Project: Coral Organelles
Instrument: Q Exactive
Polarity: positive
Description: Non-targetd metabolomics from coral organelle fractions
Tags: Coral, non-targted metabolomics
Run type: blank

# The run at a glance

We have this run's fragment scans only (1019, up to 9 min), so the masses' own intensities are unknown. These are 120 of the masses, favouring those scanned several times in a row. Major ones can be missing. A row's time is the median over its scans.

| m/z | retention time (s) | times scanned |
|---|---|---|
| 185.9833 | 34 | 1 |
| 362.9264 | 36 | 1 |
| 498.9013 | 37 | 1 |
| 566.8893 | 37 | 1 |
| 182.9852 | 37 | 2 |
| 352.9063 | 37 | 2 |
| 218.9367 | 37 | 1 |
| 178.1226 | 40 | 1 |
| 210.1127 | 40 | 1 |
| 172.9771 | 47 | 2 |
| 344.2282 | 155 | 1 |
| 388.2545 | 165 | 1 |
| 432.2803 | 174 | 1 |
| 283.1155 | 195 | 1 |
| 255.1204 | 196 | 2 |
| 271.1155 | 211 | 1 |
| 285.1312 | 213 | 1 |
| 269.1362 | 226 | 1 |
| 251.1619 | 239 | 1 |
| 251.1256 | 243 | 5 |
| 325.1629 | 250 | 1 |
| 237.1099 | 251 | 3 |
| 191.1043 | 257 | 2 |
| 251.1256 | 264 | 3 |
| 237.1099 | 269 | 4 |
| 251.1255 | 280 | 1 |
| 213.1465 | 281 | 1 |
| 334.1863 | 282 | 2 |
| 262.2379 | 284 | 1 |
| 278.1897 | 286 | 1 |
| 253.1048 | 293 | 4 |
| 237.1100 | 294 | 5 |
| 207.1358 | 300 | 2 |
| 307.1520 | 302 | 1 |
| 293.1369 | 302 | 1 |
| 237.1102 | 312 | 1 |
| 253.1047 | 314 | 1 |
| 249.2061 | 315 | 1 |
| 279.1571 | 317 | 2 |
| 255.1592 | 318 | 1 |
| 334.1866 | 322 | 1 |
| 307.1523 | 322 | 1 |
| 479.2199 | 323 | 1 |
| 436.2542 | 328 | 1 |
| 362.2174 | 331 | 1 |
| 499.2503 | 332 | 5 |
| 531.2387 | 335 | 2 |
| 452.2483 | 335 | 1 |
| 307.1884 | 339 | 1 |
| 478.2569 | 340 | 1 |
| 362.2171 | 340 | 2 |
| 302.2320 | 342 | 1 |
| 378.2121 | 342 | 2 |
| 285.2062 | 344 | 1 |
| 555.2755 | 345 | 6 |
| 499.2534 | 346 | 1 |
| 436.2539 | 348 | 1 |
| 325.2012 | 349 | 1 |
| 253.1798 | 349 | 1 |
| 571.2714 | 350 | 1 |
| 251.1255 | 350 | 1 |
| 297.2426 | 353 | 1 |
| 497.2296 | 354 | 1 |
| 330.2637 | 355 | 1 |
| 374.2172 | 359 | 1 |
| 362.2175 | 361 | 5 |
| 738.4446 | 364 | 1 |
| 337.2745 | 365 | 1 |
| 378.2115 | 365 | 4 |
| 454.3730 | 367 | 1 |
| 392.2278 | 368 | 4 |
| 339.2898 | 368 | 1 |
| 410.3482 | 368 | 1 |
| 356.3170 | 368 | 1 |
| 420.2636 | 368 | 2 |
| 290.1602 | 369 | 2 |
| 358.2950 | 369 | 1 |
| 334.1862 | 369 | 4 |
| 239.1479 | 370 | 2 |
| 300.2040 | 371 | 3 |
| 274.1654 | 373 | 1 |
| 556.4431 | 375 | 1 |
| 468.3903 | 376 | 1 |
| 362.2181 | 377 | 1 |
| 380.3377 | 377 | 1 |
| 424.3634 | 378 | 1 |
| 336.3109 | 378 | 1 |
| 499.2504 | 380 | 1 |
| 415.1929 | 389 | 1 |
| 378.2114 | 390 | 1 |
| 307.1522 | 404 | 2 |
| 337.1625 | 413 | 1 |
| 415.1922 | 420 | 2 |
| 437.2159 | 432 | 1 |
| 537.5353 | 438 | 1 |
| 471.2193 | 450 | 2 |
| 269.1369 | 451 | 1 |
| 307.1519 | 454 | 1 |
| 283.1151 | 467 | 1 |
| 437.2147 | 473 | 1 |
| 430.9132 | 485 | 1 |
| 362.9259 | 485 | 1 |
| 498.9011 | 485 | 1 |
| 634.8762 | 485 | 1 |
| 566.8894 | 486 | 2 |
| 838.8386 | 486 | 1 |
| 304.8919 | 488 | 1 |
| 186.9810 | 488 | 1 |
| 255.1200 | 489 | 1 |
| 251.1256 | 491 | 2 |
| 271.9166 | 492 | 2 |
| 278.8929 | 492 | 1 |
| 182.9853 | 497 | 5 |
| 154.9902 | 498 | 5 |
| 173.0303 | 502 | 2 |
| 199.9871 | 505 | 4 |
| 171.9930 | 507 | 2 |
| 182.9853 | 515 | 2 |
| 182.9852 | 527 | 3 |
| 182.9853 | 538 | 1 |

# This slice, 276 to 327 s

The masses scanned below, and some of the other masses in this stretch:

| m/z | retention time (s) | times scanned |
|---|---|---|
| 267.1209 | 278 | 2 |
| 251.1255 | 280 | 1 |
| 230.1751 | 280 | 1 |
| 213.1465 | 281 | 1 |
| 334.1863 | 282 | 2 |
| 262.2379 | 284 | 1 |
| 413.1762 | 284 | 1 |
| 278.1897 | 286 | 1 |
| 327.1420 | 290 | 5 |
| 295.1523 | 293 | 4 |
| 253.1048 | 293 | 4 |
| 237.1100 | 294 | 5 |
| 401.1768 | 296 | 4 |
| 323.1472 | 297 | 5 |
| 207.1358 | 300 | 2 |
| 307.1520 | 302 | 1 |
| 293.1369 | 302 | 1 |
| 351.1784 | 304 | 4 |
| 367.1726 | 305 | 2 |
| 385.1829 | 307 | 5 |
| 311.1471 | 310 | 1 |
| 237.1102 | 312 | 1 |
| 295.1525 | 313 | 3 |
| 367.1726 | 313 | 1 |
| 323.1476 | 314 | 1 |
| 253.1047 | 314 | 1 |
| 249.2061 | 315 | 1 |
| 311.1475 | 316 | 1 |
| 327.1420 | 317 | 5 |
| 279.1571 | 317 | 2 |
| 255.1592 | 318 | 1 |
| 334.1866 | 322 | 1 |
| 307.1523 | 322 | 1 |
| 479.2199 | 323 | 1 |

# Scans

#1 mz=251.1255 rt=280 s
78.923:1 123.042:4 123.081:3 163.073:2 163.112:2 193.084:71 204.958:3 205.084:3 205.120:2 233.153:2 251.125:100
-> Ion C12H20NaO4+, likely [M+Na]+ of C12H20O4; structure open.
Assigned peaks:
251.125 precursor
205.084 C10H14NaO3+

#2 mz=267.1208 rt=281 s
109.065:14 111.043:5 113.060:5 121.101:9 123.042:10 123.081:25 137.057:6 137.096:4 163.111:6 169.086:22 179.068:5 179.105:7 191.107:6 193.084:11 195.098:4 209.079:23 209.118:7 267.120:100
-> Ion C12H20NaO5+, likely [M+Na]+ of C12H20O5; structure open.
Assigned peaks:
267.120 precursor
209.118 C12H17O3+
209.079 C9H14NaO4+
191.107 C12H15O2+
179.105 C9H16NaO2+
169.086 C9H13O3+
163.111 C11H15O+
137.096 C9H13O+
121.101 C9H13+
113.060 C6H9O2+
111.043 C6H7O2+
109.065 C7H9O+

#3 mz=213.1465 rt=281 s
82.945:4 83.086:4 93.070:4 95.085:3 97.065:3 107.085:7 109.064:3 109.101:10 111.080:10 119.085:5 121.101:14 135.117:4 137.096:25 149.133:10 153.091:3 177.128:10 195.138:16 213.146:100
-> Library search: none. No formula scored well. Small ions: 137.096 C9H13O+, 121.101 C9H13+, 111.080 C7H11O+, 109.101 C8H13+, 107.085 C8H11+, 95.085 C7H11+.

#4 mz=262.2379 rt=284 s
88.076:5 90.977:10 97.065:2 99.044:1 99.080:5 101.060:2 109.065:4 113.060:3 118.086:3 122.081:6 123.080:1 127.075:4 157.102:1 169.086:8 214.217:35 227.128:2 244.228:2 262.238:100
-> Tentative composition C14H32NO3+.
Assigned peaks:
262.238 precursor
244.228 C14H30NO2+
214.217 C13H28NO+
127.075 C7H11O2+
122.081 C4H12NO3+
118.086 C5H12NO2+
113.060 C6H9O2+
109.065 C7H9O+
101.060 C5H9O2+
99.080 C6H11O+
99.044 C5H7O2+
97.065 C6H9O+
88.076 C4H10NO+
Possible structures for C14H32NO3 [M]+ (probability):
CCCCCCCCCC[N+](O)(CCO)CCO (in silico), p=0.14
something else, p=0.86

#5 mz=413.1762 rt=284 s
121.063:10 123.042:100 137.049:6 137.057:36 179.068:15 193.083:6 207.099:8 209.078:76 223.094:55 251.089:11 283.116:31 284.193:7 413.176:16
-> Tentative composition C18H30NaO9+.
Assigned peaks:
413.176 precursor
283.116 C12H20NaO6+
251.089 C11H16NaO5+
223.094 C10H16NaO4+
209.078 C9H14NaO4+
207.099 C10H16NaO3+

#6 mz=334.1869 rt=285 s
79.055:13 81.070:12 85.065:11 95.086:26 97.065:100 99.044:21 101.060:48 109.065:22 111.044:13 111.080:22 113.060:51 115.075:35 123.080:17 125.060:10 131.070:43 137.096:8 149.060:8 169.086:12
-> Ion C15H28NO7+, likely [M+NH4]+ of C15H24O7; structure open.
Assigned peaks:
169.086 C9H13O3+
149.060 C9H9O2+
137.096 C9H13O+
131.070 C6H11O3+
125.060 C7H9O2+
115.075 C6H11O2+
113.060 C6H9O2+
111.080 C7H11O+
111.044 C6H7O2+
109.065 C7H9O+
101.060 C5H9O2+
99.044 C5H7O2+
97.065 C6H9O+
95.086 C7H11+
85.065 C5H9O+
81.070 C6H9+
79.055 C6H7+

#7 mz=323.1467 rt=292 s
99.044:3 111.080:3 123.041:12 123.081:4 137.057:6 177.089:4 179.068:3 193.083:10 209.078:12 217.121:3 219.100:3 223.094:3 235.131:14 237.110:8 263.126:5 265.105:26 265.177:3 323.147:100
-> Ion C15H24NaO6+, likely [M+Na]+ of C15H24O6; structure open.
Assigned peaks:
323.147 precursor
265.105 C12H18NaO5+
263.126 C13H20NaO4+
235.131 C12H20NaO3+
223.094 C10H16NaO4+
217.121 C12H18NaO2+
209.078 C9H14NaO4+
177.089 C9H14NaO2+
111.080 C7H11O+
99.044 C5H7O2+

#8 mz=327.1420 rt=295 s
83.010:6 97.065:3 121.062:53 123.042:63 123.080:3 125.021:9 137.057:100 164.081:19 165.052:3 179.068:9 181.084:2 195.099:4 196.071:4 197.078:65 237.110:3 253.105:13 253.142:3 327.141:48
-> Ion C14H24NaO7+, likely [M+Na]+ of C14H24O7; structure open.
Assigned peaks:
327.141 precursor
253.105 C11H18NaO5+
197.078 C8H14NaO4+
125.021 C4H6NaO3+
83.010 C2H4NaO2+

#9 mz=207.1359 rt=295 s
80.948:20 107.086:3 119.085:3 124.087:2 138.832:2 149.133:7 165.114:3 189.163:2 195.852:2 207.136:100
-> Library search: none. No formula scored well. Small ions: 165.114 C8H13N4+, 124.087 C6H10N3+, 119.085 C9H11+.

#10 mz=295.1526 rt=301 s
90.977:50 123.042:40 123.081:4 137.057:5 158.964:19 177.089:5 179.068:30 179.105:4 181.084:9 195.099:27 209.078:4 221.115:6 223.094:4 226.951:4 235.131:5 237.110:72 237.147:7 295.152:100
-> Tentative composition C14H24NaO5+.
Assigned peaks:
295.152 precursor
237.147 C12H22NaO3+
235.131 C12H20NaO3+
223.094 C10H16NaO4+
221.115 C11H18NaO3+
209.078 C9H14NaO4+
179.105 C9H16NaO2+
177.089 C9H14NaO2+

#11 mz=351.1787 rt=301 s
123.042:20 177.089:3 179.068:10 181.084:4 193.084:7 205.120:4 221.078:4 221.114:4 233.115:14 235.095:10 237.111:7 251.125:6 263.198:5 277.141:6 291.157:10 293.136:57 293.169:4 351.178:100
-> Ion C17H28NaO6+, likely [M+Na]+ of C17H28O6; structure open.
Assigned peaks:
351.178 precursor
293.136 C14H22NaO5+
291.157 C15H24NaO4+
277.141 C14H22NaO4+
263.198 C15H28NaO2+
251.125 C12H20NaO4+
235.095 C11H16NaO4+
233.115 C12H18NaO3+
221.078 C10H14NaO4+
205.120 C11H18NaO2+
177.089 C9H14NaO2+

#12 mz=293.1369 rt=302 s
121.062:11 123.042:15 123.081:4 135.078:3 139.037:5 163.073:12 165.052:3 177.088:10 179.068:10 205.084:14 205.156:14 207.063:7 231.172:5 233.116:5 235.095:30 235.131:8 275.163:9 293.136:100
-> Ion C14H22NaO5+, likely [M+Na]+ of C14H22O5; structure open.
Assigned peaks:
293.136 precursor
235.131 C12H20NaO3+
235.095 C11H16NaO4+
233.116 C12H18NaO3+
207.063 C9H12NaO4+
205.156 C12H22NaO+
205.084 C10H14NaO3+
177.088 C9H14NaO2+
165.052 C7H10NaO3+
163.073 C8H12NaO2+
139.037 C5H8NaO3+
135.078 C7H12NaO+

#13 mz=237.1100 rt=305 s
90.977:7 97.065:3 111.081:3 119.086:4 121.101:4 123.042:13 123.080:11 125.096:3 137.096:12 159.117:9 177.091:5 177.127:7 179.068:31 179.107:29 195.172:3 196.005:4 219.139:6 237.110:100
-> Ion C11H18NaO4+, likely [M+Na]+ of C11H18O4; structure open.
Assigned peaks:
179.107 C11H15O2+
177.091 C11H13O2+
137.096 C9H13O+
125.096 C8H13O+
121.101 C9H13+
119.086 C9H11+
111.081 C7H11O+
97.065 C6H9O+

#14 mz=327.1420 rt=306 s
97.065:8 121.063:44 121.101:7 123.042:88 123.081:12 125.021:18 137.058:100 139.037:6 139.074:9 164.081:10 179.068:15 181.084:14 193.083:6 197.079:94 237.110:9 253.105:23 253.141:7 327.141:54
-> Ion C14H24NaO7+, likely [M+Na]+ of C14H24O7; structure open.
Assigned peaks:
327.141 precursor
253.141 C12H22NaO4+
253.105 C11H18NaO5+
197.079 C8H14NaO4+
139.074 C6H12NaO2+
139.037 C5H8NaO3+
125.021 C4H6NaO3+
121.101 C9H13+
97.065 C6H9O+

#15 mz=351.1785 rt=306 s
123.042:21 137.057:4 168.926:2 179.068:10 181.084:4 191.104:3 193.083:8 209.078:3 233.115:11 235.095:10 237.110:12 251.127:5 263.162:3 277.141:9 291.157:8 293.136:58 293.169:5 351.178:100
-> Ion C17H28NaO6+, likely [M+Na]+ of C17H28O6; structure open.
Assigned peaks:
351.178 precursor
293.136 C14H22NaO5+
291.157 C15H24NaO4+
277.141 C14H22NaO4+
263.162 C14H24NaO3+
251.127 C12H20NaO4+
235.095 C11H16NaO4+
233.115 C12H18NaO3+
209.078 C9H14NaO4+
191.104 C10H16NaO2+

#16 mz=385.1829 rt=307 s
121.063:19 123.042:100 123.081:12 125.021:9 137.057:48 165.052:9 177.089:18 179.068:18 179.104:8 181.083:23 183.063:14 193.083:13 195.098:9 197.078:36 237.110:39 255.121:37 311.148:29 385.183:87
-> Tentative composition C17H30NaO8+.
Assigned peaks:
385.183 precursor
311.148 C16H23O6+
255.121 C11H20NaO5+
197.078 C8H14NaO4+
183.063 C7H12NaO4+
179.104 C9H16NaO2+
177.089 C9H14NaO2+
165.052 C7H10NaO3+
125.021 C4H6NaO3+

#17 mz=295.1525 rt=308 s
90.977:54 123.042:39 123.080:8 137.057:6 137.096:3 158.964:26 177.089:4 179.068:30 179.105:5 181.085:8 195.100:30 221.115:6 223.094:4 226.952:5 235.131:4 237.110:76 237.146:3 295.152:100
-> Tentative composition C14H24NaO5+.
Assigned peaks:
295.152 precursor
237.146 C12H22NaO3+
235.131 C12H20NaO3+
223.094 C10H16NaO4+
221.115 C11H18NaO3+
179.105 C9H16NaO2+
177.089 C9H14NaO2+
137.096 C9H13O+

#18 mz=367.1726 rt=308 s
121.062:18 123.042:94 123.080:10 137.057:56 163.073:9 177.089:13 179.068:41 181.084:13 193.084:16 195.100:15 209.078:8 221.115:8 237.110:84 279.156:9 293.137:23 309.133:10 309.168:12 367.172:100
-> Ion C17H28NaO7+, likely [M+Na]+ of C17H28O7; structure open.
Assigned peaks:
367.172 precursor
309.168 C15H26NaO5+
279.156 C14H24NaO4+
221.115 C11H18NaO3+
209.078 C9H14NaO4+
177.089 C9H14NaO2+
163.073 C8H12NaO2+

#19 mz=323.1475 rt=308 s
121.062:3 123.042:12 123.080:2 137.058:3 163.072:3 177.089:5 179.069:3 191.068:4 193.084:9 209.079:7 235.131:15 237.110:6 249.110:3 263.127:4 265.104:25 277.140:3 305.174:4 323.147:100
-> Ion C15H24NaO6+, likely [M+Na]+ of C15H24O6; structure open.
Assigned peaks:
323.147 precursor
265.104 C12H18NaO5+
249.110 C12H18NaO4+
235.131 C12H20NaO3+
209.079 C9H14NaO4+
191.068 C9H12NaO3+
177.089 C9H14NaO2+

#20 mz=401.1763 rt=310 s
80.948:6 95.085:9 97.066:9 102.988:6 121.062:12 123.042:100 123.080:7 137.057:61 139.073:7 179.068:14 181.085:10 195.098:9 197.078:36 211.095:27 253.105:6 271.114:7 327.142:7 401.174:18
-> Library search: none. No formula scored well. Small ions: 97.066 C6H9O+, 95.085 C7H11+.

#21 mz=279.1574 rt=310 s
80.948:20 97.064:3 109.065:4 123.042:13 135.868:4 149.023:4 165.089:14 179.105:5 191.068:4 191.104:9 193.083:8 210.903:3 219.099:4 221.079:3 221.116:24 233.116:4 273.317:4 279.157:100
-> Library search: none. No formula scored well. Precursor loses C2H6O to 233.116. Small ions: 109.065 C7H9O+.

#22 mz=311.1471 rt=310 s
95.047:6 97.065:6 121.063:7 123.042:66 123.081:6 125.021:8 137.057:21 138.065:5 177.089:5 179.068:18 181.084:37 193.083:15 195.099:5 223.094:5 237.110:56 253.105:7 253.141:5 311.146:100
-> Ion C14H24NaO6+, likely [M+Na]+ of C14H24O6; structure open.
Assigned peaks:
311.146 precursor
253.141 C12H22NaO4+
253.105 C11H18NaO5+
223.094 C10H16NaO4+
177.089 C9H14NaO2+
125.021 C4H6NaO3+
97.065 C6H9O+
95.047 C4H8NaO+

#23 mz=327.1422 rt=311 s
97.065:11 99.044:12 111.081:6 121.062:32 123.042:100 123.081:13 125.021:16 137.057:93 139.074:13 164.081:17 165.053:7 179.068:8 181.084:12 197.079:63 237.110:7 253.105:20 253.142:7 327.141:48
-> Ion C14H24NaO7+, likely [M+Na]+ of C14H24O7; structure open.
Assigned peaks:
327.141 precursor
253.142 C12H22NaO4+
253.105 C11H18NaO5+
197.079 C8H14NaO4+
165.053 C7H10NaO3+
139.074 C6H12NaO2+
125.021 C4H6NaO3+
111.081 C7H11O+
99.044 C5H7O2+
97.065 C6H9O+

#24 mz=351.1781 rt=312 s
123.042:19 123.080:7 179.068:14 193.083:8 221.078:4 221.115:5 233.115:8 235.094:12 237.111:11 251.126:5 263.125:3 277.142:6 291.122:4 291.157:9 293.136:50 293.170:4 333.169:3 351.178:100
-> Ion C17H28NaO6+, likely [M+Na]+ of C17H28O6; structure open.
Assigned peaks:
351.178 precursor
333.169 C17H26NaO5+
293.136 C14H22NaO5+
291.157 C15H24NaO4+
291.122 C14H20NaO5+
277.142 C14H22NaO4+
263.125 C13H20NaO4+
251.126 C12H20NaO4+
235.094 C11H16NaO4+
233.115 C12H18NaO3+
221.115 C11H18NaO3+
221.078 C10H14NaO4+

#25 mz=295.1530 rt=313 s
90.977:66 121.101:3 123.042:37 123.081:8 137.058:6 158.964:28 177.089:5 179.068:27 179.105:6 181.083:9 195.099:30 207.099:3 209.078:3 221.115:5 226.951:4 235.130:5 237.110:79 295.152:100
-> Tentative composition C14H24NaO5+.
Assigned peaks:
295.152 precursor
235.130 C12H20NaO3+
221.115 C11H18NaO3+
179.105 C9H16NaO2+
177.089 C9H14NaO2+

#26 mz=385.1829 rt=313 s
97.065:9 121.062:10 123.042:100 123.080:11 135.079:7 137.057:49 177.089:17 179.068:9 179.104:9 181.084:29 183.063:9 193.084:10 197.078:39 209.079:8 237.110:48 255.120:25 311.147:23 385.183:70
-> Tentative composition C17H30NaO8+.
Assigned peaks:
385.183 precursor
311.147 C14H24NaO6+
255.120 C11H20NaO5+
209.079 C9H14NaO4+
197.078 C8H14NaO4+
183.063 C7H12NaO4+
179.104 C9H16NaO2+
177.089 C9H14NaO2+
135.079 C7H12NaO+
97.065 C6H9O+

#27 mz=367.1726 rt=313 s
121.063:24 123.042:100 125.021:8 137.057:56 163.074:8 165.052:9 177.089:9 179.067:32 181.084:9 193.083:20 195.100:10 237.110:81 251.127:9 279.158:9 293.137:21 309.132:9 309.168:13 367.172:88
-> Ion C17H28NaO7+, likely [M+Na]+ of C17H28O7; structure open.
Assigned peaks:
367.172 precursor
309.168 C15H26NaO5+
309.132 C14H22NaO6+
293.137 C14H22NaO5+
279.158 C14H24NaO4+
177.089 C9H14NaO2+
165.052 C7H10NaO3+
163.074 C8H12NaO2+
125.021 C4H6NaO3+

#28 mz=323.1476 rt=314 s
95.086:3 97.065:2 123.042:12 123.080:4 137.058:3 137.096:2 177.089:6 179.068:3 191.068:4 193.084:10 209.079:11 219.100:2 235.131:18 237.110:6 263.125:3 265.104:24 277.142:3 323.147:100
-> Ion C15H24NaO6+, likely [M+Na]+ of C15H24O6; structure open.
Assigned peaks:
323.147 precursor
277.142 C14H22NaO4+
265.104 C12H18NaO5+
263.125 C13H20NaO4+
235.131 C12H20NaO3+
219.100 C11H16NaO3+
209.079 C9H14NaO4+
191.068 C9H12NaO3+
177.089 C9H14NaO2+
137.096 C9H13O+
97.065 C6H9O+
95.086 C7H11+

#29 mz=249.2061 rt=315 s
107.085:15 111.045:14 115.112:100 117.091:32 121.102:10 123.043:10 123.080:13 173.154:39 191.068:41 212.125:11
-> Ion C13H29O4+, likely [M+H]+ of C13H28O4; structure open. Class: Organooxygen compounds.
Assigned peaks:
173.154 C10H21O2+
121.102 C9H13+
117.091 C6H13O2+
115.112 C7H15O+
107.085 C8H11+
Possible structures for C13H28O4 [M+H]+ (probability):
Tri(propylene glycol) butyl ether, CCCCOCC(C)OCC(C)OCC(C)O, p=0.18
2-[2-(2-butoxypropoxy)propoxy]propan-1-ol, CCCCOC(C)COC(C)COC(C)CO, p=0.05
3-[3-(3-butoxypropoxy)propoxy]propan-1-ol, CCCCOCCCOCCCOCCCO, p=0.04
something else, p=0.73

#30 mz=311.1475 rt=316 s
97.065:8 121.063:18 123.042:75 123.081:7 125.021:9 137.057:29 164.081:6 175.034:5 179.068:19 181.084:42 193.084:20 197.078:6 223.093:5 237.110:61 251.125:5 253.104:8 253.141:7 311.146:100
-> Ion C14H24NaO6+, likely [M+Na]+ of C14H24O6; structure open.
Assigned peaks:
311.146 precursor
253.141 C12H22NaO4+
253.104 C11H18NaO5+
251.125 C12H20NaO4+
223.093 C10H16NaO4+
197.078 C8H14NaO4+
125.021 C4H6NaO3+
97.065 C6H9O+

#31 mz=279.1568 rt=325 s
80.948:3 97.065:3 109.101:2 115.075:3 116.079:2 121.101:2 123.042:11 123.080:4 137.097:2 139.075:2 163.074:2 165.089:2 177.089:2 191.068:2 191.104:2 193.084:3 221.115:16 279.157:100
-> Tentative composition C14H24NaO4+.
Assigned peaks:
279.157 precursor
221.115 C11H18NaO3+
191.104 C10H16NaO2+
191.068 C9H12NaO3+
177.089 C9H14NaO2+
165.089 C8H14NaO2+
163.074 C8H12NaO2+
139.075 C8H11O2+
137.097 C9H13O+
121.101 C9H13+
115.075 C6H11O2+
109.101 C8H13+
97.065 C6H9O+

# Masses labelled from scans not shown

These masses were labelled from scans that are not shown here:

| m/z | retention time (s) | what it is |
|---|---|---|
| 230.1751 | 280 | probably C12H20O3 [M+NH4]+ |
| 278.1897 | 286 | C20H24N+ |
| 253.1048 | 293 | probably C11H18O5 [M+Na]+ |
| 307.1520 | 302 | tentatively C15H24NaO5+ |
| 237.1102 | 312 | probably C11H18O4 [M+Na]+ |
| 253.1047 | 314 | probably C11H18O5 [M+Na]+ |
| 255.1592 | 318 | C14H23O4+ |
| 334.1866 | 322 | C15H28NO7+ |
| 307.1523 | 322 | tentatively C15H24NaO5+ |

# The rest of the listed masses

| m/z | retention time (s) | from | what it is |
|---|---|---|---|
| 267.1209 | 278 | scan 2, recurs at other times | probably C12H20O5 [M+Na]+ (perhaps background, or a peak's tail) |
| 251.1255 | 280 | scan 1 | probably C12H20O4 [M+Na]+ |
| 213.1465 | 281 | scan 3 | not assigned |
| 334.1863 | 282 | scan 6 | probably C15H24O7 [M+NH4]+ |
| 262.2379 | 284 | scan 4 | tentatively C14H32NO3+ |
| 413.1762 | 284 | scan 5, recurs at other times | tentatively C18H30NaO9+ (perhaps background, or a peak's tail) |
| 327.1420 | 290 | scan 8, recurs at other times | probably C14H24O7 [M+Na]+ (perhaps background, or a peak's tail) |
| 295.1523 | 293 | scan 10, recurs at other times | tentatively C14H24NaO5+ (perhaps background, or a peak's tail) |
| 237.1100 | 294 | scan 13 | probably C11H18O4 [M+Na]+ |
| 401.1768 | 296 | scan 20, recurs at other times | not assigned (perhaps background, or a peak's tail) |
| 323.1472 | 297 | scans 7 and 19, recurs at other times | probably C15H24O6 [M+Na]+ (perhaps background, or a peak's tail) |
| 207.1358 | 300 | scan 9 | not assigned |
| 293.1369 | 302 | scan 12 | probably C14H22O5 [M+Na]+ |
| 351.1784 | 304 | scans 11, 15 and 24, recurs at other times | probably C17H28O6 [M+Na]+ (perhaps background, or a peak's tail) |
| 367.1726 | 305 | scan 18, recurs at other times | probably C17H28O7 [M+Na]+ (perhaps background, or a peak's tail) |
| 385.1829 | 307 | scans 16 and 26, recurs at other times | tentatively C17H30NaO8+ (perhaps background, or a peak's tail) |
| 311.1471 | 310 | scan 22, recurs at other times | probably C14H24O6 [M+Na]+ (perhaps background, or a peak's tail) |
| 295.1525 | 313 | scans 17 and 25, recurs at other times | tentatively C14H24NaO5+ (perhaps background, or a peak's tail) |
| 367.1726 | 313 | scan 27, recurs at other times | probably C17H28O7 [M+Na]+ (perhaps background, or a peak's tail) |
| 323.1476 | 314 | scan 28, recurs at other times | probably C15H24O6 [M+Na]+ (perhaps background, or a peak's tail) |
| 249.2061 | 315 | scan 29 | probably C13H28O4 [M+H]+ |
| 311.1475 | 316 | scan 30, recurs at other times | probably C14H24O6 [M+Na]+ (perhaps background, or a peak's tail) |
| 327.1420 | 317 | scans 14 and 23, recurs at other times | probably C14H24O7 [M+Na]+ (perhaps background, or a peak's tail) |
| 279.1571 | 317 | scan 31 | tentatively C14H24NaO4+ |
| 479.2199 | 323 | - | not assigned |